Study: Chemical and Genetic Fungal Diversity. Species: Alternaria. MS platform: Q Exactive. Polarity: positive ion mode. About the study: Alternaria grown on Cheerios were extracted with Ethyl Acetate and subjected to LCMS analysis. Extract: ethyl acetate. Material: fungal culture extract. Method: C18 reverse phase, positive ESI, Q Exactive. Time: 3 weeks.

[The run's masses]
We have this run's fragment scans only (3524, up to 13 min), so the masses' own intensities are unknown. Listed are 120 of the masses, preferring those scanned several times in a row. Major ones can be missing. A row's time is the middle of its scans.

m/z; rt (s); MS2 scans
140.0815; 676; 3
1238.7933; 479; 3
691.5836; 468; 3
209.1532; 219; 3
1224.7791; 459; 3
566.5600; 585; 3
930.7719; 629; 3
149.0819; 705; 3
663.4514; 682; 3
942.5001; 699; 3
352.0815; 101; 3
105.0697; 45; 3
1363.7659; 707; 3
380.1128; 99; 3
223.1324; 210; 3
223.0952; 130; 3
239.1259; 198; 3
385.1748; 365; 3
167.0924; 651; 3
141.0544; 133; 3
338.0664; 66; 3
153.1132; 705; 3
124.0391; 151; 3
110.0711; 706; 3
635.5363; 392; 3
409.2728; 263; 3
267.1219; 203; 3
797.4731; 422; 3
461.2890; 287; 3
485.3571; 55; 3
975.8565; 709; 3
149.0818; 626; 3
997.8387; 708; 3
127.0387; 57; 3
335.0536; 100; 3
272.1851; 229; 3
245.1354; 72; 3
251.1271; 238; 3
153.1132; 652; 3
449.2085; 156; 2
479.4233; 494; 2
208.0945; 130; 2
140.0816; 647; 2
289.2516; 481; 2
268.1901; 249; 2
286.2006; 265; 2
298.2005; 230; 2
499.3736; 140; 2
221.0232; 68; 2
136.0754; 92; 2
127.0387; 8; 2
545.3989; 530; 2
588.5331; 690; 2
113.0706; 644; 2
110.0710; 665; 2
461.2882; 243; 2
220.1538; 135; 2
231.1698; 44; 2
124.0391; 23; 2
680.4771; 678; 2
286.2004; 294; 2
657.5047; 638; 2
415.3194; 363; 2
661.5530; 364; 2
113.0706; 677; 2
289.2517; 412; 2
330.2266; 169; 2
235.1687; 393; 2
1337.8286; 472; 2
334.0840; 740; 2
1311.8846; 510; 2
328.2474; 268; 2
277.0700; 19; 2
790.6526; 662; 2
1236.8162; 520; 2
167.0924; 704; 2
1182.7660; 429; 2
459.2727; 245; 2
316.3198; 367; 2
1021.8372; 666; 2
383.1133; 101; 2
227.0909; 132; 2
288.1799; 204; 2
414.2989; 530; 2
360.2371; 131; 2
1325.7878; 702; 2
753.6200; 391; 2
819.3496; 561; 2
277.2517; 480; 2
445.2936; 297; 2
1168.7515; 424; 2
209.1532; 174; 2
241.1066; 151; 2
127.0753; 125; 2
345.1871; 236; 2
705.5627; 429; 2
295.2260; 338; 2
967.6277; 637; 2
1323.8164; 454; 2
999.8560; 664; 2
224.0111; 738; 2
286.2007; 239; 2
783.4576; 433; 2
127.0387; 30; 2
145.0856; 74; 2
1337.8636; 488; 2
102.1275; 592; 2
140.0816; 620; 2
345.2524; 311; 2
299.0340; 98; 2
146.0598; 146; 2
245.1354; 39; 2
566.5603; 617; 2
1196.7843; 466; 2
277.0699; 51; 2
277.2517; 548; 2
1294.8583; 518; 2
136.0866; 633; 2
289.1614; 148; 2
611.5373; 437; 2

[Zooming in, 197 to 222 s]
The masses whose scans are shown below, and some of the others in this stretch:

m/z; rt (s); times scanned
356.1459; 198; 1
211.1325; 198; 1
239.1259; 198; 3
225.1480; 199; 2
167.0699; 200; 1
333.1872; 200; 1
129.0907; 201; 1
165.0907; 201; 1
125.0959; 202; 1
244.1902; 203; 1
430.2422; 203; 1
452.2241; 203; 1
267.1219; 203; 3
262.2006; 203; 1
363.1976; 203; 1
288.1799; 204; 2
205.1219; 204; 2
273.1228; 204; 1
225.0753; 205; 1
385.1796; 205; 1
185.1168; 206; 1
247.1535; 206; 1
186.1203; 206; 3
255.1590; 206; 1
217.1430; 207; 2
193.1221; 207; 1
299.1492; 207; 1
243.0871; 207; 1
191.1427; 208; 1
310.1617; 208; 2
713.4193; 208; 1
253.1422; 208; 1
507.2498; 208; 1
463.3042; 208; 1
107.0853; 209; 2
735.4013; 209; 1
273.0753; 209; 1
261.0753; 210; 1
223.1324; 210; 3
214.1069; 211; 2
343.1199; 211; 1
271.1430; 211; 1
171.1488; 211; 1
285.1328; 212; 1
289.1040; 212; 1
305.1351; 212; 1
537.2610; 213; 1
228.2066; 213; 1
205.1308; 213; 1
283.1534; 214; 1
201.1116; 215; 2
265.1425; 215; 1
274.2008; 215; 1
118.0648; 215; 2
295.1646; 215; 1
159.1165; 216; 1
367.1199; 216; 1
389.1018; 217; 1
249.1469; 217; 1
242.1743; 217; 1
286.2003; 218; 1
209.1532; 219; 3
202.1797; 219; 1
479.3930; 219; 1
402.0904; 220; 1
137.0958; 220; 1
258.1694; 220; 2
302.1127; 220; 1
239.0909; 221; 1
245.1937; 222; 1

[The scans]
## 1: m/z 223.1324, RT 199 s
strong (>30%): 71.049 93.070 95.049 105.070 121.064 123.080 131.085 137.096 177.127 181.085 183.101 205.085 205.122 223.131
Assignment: Composition C13H19O3+; not identified further. Estimated probability 0.99.
Peaks:
- 223.131 C13H19O3+ precursor
- 205.122 C13H17O2+
- 183.101 C10H15O3+
- 181.085 C10H13O3+
- 177.127 C12H17O+
- 137.096 C9H13O+
- 131.085 C10H11+
- 123.080 C8H11O+
- 121.064 C8H9O+
- 105.070 C8H9+
- 95.049 C6H7O+
- 93.070 C7H9+
- 71.049 C4H7O+

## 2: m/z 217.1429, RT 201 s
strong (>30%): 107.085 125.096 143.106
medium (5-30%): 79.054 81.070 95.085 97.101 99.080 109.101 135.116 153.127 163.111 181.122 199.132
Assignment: C11H21O4+; most likely C11H20O4 as [M+H]+. No structure assigned. Estimated probability 0.97.
Peaks:
- 199.132 C11H19O3+
- 181.122 C11H17O2+
- 163.111 C11H15O+
- 153.127 C10H17O+
- 143.106 C8H15O2+
- 135.116 C10H15+
- 125.096 C8H13O+
- 109.101 C8H13+
- 107.085 C8H11+
- 99.080 C6H11O+
- 97.101 C7H13+
- 95.085 C7H11+
- 81.070 C6H9+
- 79.054 C6H7+

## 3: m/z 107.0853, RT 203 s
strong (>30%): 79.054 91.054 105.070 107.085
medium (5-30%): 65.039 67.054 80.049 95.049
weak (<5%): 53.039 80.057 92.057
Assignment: Composition C8H11+; not identified further. Estimated probability 1.00.
Peaks:
- 107.085 C8H11+ precursor
- 91.054 C7H7+
- 79.054 C6H7+
- 67.054 C5H7+
- 65.039 C5H5+
- 53.039 C4H5+

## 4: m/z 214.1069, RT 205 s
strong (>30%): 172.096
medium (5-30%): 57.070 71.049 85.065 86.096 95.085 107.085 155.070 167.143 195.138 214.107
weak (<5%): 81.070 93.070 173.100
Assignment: Composition C10H16NO4+; not identified further. Estimated probability 1.00.
Peaks:
- 214.107 C10H16NO4+ precursor
- 172.096 C8H14NO3+
- 155.070 C8H11O3+
- 107.085 C8H11+
- 95.085 C7H11+
- 86.096 C5H12N+
- 85.065 C5H9O+
- 81.070 C6H9+
- 71.049 C4H7O+
- 57.070 C4H9+

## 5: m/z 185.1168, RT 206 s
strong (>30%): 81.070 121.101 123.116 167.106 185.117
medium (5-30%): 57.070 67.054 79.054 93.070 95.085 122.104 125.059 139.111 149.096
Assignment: C10H17O3+; most likely C10H16O3 as [M+H]+. No structure assigned. Estimated probability 0.94.
Peaks:
- 185.117 C10H17O3+ precursor
- 167.106 C10H15O2+
- 149.096 C10H13O+
- 139.111 C9H15O+
- 125.059 C7H9O2+
- 95.085 C7H11+
- 93.070 C7H9+
- 81.070 C6H9+
- 79.054 C6H7+
- 67.054 C5H7+
- 57.070 C4H9+

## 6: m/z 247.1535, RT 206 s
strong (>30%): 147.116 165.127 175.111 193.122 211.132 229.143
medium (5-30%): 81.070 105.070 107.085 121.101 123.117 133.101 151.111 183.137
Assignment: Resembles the [M+H]+ spectrum of Hydroxysebacic acid (O=C(O)CCCCCCC(O)CC(=O)O, m/z 219.1227); the precursor differs by +C2H4. Ion C12H23O5+, neutral C12H22O5. Reads as C2H4 more (chain two carbons longer, or two methyls). The scaffold is a hypothesis.
Peaks:
- 229.143 C12H21O4+
- 211.132 C12H19O3+
- 193.122 C12H17O2+
- 183.137 C11H19O2+
- 175.111 C12H15O+
- 165.127 C11H17O+
- 151.111 C10H15O+
- 147.116 C11H15+
- 107.085 C8H11+

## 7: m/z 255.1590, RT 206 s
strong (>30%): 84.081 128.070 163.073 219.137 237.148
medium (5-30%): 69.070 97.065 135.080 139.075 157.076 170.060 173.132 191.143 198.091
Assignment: Precursor loses H2O to 237.148, 2 H2O to 219.137, CH2O2 + H2O to 191.143. Small ions: 157.076 C10H9N2+, 135.080 C9H11O+, 97.065 C6H9O+, 84.081 C5H10N+, 69.070 C5H9+. Possible markers: 84.081 (lysine or pipecolate immonium). Formula: undetermined. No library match.

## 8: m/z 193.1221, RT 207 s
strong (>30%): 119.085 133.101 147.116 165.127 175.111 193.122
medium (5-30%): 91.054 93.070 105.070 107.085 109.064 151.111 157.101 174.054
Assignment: Composition C12H17O2+; not identified further. May be an in-source fragment. Estimated probability 1.00.
Peaks:
- 193.122 C12H17O2+ precursor
- 175.111 C12H15O+
- 165.127 C11H17O+
- 157.101 C12H13+
- 151.111 C10H15O+
- 147.116 C11H15+
- 133.101 C10H13+
- 119.085 C9H11+
- 109.064 C7H9O+
- 107.085 C8H11+
- 105.070 C8H9+
- 93.070 C7H9+
- 91.054 C7H7+

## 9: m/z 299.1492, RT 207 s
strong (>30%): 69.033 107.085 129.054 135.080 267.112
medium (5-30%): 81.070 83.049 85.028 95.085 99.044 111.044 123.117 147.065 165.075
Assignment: Tentative composition C15H23O6+. This scan alone may not settle the call. Estimated probability 0.62.
Peaks:
- 165.075 C6H13O5+
- 147.065 C6H11O4+
- 135.080 C9H11O+
- 129.054 C6H9O3+
- 111.044 C6H7O2+
- 107.085 C8H11+
- 99.044 C5H7O2+
- 95.085 C7H11+
- 85.028 C4H5O2+
- 83.049 C5H7O+
- 81.070 C6H9+
- 69.033 C4H5O+

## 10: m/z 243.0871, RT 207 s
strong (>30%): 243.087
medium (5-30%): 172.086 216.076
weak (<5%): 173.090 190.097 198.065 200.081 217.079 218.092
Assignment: [M+H]+, C12H10N4O2, Cc1cc2nc3nc(O)nc(O)c3nc2cc1C, lumichrome [level 2].
Peaks:
- 243.087 C12H11N4O2+ precursor
- 216.076 C11H10N3O2+
- 200.081 C11H10N3O+
- 198.065 C11H8N3O+
- 172.086 C10H10N3+

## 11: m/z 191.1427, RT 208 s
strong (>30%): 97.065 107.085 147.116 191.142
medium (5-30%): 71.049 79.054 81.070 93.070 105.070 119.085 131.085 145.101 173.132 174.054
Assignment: Composition C13H19O+; not identified further. Estimated probability 1.00.
Peaks:
- 191.142 C13H19O+ precursor
- 173.132 C13H17+
- 147.116 C11H15+
- 145.101 C11H13+
- 131.085 C10H11+
- 119.085 C9H11+
- 107.085 C8H11+
- 105.070 C8H9+
- 97.065 C6H9O+
- 93.070 C7H9+
- 81.070 C6H9+
- 79.054 C6H7+
- 71.049 C4H7O+

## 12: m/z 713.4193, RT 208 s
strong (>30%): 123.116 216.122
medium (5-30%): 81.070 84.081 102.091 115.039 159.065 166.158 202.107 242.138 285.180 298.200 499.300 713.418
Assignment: Tentative composition C36H61N2O12+. Estimated probability 0.67.
Peaks:
- 713.418 C36H61N2O12+ precursor
- 499.300 C25H43N2O8+
- 298.200 C16H28NO4+
- 285.180 C14H25N2O4+
- 242.138 C12H20NO4+
- 216.122 C10H18NO4+
- 202.107 C9H16NO4+
- 166.158 C11H20N+
- 159.065 C7H11O4+
- 115.039 C5H7O3+
- 102.091 C5H12NO+
- 84.081 C5H10N+
- 81.070 C6H9+

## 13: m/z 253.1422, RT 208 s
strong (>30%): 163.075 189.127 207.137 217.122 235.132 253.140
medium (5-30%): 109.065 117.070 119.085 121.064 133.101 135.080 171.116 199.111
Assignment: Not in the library, but it fragments like a known compound (CC1C(=O)OC2C1CCC1(C)C(=O)C(=O)C(O)C(C)C21) offset by -27.9949 = -CO. So [M+H]+ of C14H20O4. Treat the relationship as a lead only.
Peaks:
- 253.140 C14H21O4+ precursor
- 235.132 C14H19O3+
- 217.122 C14H17O2+
- 207.137 C13H19O2+
- 199.111 C14H15O+
- 189.127 C13H17O+
- 171.116 C13H15+
- 163.075 C10H11O2+
- 135.080 C9H11O+
- 133.101 C10H13+
- 119.085 C9H11+
- 109.065 C7H9O+

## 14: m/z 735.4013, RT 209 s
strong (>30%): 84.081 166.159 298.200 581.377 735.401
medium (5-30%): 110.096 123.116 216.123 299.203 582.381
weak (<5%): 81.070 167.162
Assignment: Small ions: 166.159 C11H20N+, 110.096 C7H12N+, 84.081 C5H10N+. Possible markers: 84.081 (lysine or pipecolate immonium). Formula: undetermined. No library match.

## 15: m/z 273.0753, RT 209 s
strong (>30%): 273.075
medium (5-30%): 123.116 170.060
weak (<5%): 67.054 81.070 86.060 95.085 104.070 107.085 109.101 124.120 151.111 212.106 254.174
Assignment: Tentative composition C15H13O5+. This scan alone may not settle the call.

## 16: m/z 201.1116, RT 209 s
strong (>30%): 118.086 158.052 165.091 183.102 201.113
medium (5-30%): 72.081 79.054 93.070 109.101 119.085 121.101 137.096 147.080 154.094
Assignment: C10H17O4+; most likely C10H16O4 as [M+H]+. No structure assigned. Estimated probability 0.93.
Peaks:
- 201.113 C10H17O4+ precursor
- 183.102 C10H15O3+
- 165.091 C10H13O2+
- 147.080 C10H11O+
- 137.096 C9H13O+
- 119.085 C9H11+
- 109.101 C8H13+
- 93.070 C7H9+
- 79.054 C6H7+

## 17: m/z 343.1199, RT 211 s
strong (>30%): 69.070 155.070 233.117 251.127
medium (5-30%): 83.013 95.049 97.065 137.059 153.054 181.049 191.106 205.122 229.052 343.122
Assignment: C16H23O6S+; most likely C16H22O6S as [M+H]+. No structure assigned. Estimated probability 0.78.
Peaks:
- 343.122 C16H23O6S+ precursor
- 251.127 C14H19O4+
- 233.117 C14H17O3+
- 229.052 C10H13O4S+
- 205.122 C13H17O2+
- 191.106 C12H15O2+
- 181.049 C9H9O4+
- 155.070 C8H11O3+
- 153.054 C8H9O3+
- 137.059 C8H9O2+
- 97.065 C6H9O+
- 95.049 C6H7O+
- 83.013 C4H3O2+
- 69.070 C5H9+

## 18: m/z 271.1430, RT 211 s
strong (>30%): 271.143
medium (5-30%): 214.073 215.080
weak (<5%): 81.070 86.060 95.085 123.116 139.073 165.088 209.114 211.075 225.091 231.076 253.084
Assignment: Likely Quinolactacin A, CCC(C)C1N=C(O)c2c1n(C)c1ccccc1c2=O (C16H18N2O2, [M+H]+). Estimated probability 0.79. Likely class: Quinolines and derivatives.
Peaks:
- 271.143 C16H19N2O2+ precursor
- 225.091 C15H13O2+
- 215.080 C12H11N2O2+ (*C1N=C(O)c2c1n(C)c1ccccc1c2=O)
- 214.073 C12H10N2O2+•
- 211.075 C14H11O2+
- 95.085 C7H11+
- 86.060 C4H8NO+
- 81.070 C6H9+
Candidates for C16H18N2O2 [M+H]+, with the chance of each:
- Quinolactacin A, CCC(C)C1N=C(O)c2c1n(C)c1ccccc1c2=O: 0.79
- Quinocitrinine B, CCC(C)C1NC(=O)c2cc3ccc(=O)cc-3n(C)c21: 0.08
- none of these: 0.13

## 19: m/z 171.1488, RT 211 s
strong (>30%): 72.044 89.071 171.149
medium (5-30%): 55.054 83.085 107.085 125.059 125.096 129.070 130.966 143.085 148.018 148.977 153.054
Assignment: C9H19N2O+; most likely C9H18N2O as [M+H]+. No structure assigned. Estimated probability 0.85.
Peaks:
- 171.149 C9H19N2O+ precursor
- 125.096 C8H13O+
- 107.085 C8H11+
- 89.071 C3H9N2O+
- 83.085 C6H11+
- 72.044 C3H6NO+
- 55.054 C4H7+
Candidates for C9H18N2O [M+H]+, with the chance of each:
- 3-Cyclohexyl-1,1-dimethylurea, CN(C)C(=O)NC1CCCCC1: 0.26
- none of these: 0.74

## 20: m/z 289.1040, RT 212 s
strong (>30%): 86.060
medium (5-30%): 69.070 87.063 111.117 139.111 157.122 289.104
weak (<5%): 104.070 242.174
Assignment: Tentative composition C14H18NaO5+. Another ion of the same compound would help confirm this. Some main peaks are unassigned, so the spectrum may be mixed.

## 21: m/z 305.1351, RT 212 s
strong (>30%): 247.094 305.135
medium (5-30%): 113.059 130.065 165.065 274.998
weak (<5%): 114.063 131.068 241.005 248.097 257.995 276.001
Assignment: C15H22NaO5+; most likely C15H22O5 as [M+Na]+. No structure assigned. This scan alone may not settle the call. Estimated probability 0.85.
Peaks:
- 305.135 C15H22NaO5+ precursor
- 247.094 C12H16NaO4+
- 113.059 C6H9O2+

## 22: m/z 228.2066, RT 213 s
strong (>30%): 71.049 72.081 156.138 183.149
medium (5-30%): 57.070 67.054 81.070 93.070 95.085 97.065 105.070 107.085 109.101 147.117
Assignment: Composition C12H26N3O+; not identified further. This scan alone may not settle the call. Estimated probability 0.94.
Peaks:
- 183.149 C10H19N2O+
- 156.138 C9H18NO+
- 109.101 C8H13+
- 107.085 C8H11+
- 105.070 C8H9+
- 97.065 C6H9O+
- 95.085 C7H11+
- 93.070 C7H9+
- 81.070 C6H9+
- 72.081 C4H10N+
- 71.049 C4H7O+
- 67.054 C5H7+
- 57.070 C4H9+

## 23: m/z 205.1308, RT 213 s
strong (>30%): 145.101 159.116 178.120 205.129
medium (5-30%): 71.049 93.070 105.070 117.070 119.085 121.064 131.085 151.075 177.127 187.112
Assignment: Precursor loses HCN to 178.120. Small ions: 93.070 C7H9+, 71.049 C4H7O+. Formula: undetermined. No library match.

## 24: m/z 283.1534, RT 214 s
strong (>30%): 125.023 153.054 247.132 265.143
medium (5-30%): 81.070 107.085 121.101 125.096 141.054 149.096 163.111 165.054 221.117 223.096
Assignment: Comes out with scan 21, and together they fit one molecule, C15H22O5, as [M+Na]+ there and [M+H]+ here. The ion is then C15H23O5+.
Peaks:
- 265.143 C15H21O4+
- 247.132 C15H19O3+
- 223.096 C12H15O4+
- 221.117 C13H17O3+
- 165.054 C9H9O3+
- 163.111 C11H15O+
- 153.054 C8H9O3+
- 149.096 C10H13O+
- 141.054 C7H9O3+
- 125.096 C8H13O+
- 125.023 C6H5O3+
- 107.085 C8H11+
- 81.070 C6H9+

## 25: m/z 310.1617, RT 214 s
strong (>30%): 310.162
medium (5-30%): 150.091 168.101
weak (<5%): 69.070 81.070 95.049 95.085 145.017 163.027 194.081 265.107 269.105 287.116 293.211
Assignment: Tentative composition C14H25NNaO5+. This scan alone may not settle the call. Estimated probability 0.80.
Peaks:
- 310.162 C14H25NNaO5+ precursor
- 168.101 C9H14NO2+
- 150.091 C9H12NO+
- 95.085 C7H11+
- 95.049 C6H7O+
- 81.070 C6H9+
- 69.070 C5H9+

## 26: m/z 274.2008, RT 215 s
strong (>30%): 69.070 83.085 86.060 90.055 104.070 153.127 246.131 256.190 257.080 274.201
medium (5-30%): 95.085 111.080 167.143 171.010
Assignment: C14H28NO4+; most likely C14H27NO4 as [M+H]+. No structure assigned. Estimated probability 0.95. Likely class: Carboxylic acids and derivatives.
Peaks:
- 274.201 C14H28NO4+ precursor
- 256.190 C14H26NO3+
- 167.143 C11H19O+
- 153.127 C10H17O+
- 111.080 C7H11O+
- 104.070 C4H10NO2+
- 95.085 C7H11+
- 90.055 C3H8NO2+
- 86.060 C4H8NO+
- 83.085 C6H11+
- 69.070 C5H9+

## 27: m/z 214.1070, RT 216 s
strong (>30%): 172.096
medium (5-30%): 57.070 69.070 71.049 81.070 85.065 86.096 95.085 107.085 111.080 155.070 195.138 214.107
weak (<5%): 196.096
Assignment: Composition C10H16NO4+; not identified further. Estimated probability 1.00.
Peaks:
- 214.107 C10H16NO4+ precursor
- 196.096 C10H14NO3+
- 172.096 C8H14NO3+
- 155.070 C8H11O3+
- 111.080 C7H11O+
- 107.085 C8H11+
- 95.085 C7H11+
- 86.096 C5H12N+
- 85.065 C5H9O+
- 81.070 C6H9+
- 71.049 C4H7O+
- 69.070 C5H9+
- 57.070 C4H9+

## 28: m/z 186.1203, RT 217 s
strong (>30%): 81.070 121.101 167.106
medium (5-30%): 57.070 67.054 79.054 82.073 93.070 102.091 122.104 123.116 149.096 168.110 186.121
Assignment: C10H17O3+; most likely C10H16O3 as [M+H]+. No structure assigned. The selected precursor is its M+1 isotope peak. Estimated probability 0.88.

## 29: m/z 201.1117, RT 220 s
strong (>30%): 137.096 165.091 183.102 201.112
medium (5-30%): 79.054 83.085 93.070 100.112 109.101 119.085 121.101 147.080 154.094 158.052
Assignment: Composition C10H17O4+; not identified further. Estimated probability 1.00.
Peaks:
- 201.112 C10H17O4+ precursor
- 183.102 C10H15O3+
- 165.091 C10H13O2+
- 147.080 C10H11O+
- 137.096 C9H13O+
- 119.085 C9H11+
- 109.101 C8H13+
- 93.070 C7H9+
- 83.085 C6H11+
- 79.054 C6H7+

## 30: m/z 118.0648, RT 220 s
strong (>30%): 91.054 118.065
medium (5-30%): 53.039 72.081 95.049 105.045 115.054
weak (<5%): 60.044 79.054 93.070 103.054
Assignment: Composition C8H8N+; not identified further. Estimated probability 1.00.
Peaks:
- 91.054 C7H7+
- 79.054 C6H7+
- 53.039 C4H5+

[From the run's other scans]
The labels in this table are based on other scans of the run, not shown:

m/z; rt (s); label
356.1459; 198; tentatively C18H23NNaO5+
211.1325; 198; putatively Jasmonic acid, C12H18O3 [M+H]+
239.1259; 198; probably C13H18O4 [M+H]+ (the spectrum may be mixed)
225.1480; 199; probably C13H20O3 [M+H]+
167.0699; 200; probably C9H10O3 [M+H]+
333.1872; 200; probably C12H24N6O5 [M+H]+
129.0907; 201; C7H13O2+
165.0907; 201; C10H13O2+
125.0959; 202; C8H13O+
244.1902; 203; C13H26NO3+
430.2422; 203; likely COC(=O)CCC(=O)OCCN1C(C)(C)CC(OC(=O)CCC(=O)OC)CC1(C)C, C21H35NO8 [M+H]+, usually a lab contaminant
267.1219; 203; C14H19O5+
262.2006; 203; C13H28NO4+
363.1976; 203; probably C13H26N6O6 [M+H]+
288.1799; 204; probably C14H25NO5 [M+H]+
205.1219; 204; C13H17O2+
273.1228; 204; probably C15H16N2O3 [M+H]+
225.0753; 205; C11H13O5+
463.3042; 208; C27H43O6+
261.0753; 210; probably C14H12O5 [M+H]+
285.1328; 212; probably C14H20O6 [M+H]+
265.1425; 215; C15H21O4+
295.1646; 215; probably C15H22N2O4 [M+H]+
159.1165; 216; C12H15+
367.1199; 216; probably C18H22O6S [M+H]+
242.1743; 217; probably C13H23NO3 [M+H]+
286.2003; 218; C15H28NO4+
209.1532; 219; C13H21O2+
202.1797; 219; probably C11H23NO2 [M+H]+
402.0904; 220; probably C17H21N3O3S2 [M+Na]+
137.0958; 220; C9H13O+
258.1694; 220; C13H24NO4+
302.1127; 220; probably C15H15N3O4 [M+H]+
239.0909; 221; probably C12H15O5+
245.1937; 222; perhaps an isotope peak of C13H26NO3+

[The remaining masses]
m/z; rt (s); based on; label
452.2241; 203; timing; probably [M+Na]+ of the molecule that gives 430.2422 (C21H35NO8), usually a lab contaminant
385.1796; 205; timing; probably [M+Na]+ of the molecule that gives 363.1976 (C13H26N6O6)
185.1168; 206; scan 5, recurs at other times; probably C10H16O3 [M+H]+ (perhaps background, or a peak's tail)
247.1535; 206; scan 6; probably C12H22O5 [M+H]+
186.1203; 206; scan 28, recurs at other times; perhaps an isotope peak of C10H17O3+ (perhaps background, or a peak's tail)
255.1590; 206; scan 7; unlabelled
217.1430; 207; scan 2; probably C11H20O4 [M+H]+
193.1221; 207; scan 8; C12H17O2+
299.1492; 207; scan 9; tentatively C15H23O6+
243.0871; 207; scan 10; putatively lumichrome, C12H10N4O2 [M+H]+
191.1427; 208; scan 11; C13H19O+
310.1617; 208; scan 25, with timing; probably [M+Na]+ of the molecule that gives 288.1799 (C14H25NO5)
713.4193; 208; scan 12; tentatively C36H61N2O12+
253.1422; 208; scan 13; probably C14H20O4 [M+H]+
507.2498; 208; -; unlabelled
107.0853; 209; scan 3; C8H11+
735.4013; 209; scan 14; unlabelled
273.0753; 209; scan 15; tentatively C15H13O5+
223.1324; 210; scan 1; C13H19O3+
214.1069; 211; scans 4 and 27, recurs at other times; C10H16NO4+ (perhaps background, or a peak's tail)
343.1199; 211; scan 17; probably C16H22O6S [M+H]+
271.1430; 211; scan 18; likely Quinolactacin A, C16H18N2O2 [M+H]+
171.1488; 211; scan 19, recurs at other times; probably C9H18N2O [M+H]+ (perhaps background, or a peak's tail)
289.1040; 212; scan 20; tentatively C14H18NaO5+ (the spectrum may be mixed)
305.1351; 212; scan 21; probably C15H22O5 [M+Na]+
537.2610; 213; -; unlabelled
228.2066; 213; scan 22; probably C12H26N3O+
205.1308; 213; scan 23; unlabelled
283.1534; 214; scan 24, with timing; probably [M+H]+ of the molecule that gives 305.1351 (C15H22O5)
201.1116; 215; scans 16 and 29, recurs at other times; probably C10H16O4 [M+H]+ (perhaps background, or a peak's tail)
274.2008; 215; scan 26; probably C14H27NO4 [M+H]+
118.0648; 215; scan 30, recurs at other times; C8H8N+ (perhaps background, or a peak's tail)
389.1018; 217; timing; probably [M+Na]+ of the molecule that gives 367.1199 (C18H22O6S)
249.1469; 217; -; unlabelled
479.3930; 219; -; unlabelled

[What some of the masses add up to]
- At 203 s, 2 masses probably come from one molecule, likely COC(=O)CCC(=O)OCCN1C(C)(C)CC(OC(=O)CCC(=O)OC)CC1(C)C (C21H35NO8), usually a lab contaminant: 430.2422 [M+H]+ and 452.2241 [M+Na]+.
- At 203 s, 2 masses probably come from one molecule, C13H26N6O6: 363.1976 [M+H]+ and 385.1796 [M+Na]+.
- At 204 s, 2 masses probably come from one molecule, C14H25NO5: 288.1799 [M+H]+ and 310.1617 [M+Na]+.
- At 212 s, 2 masses probably come from one molecule, C15H22O5: 305.1351 [M+Na]+ and 283.1534 [M+H]+.
- At 216 s, 2 masses probably come from one molecule, C18H22O6S: 367.1199 [M+H]+ and 389.1018 [M+Na]+.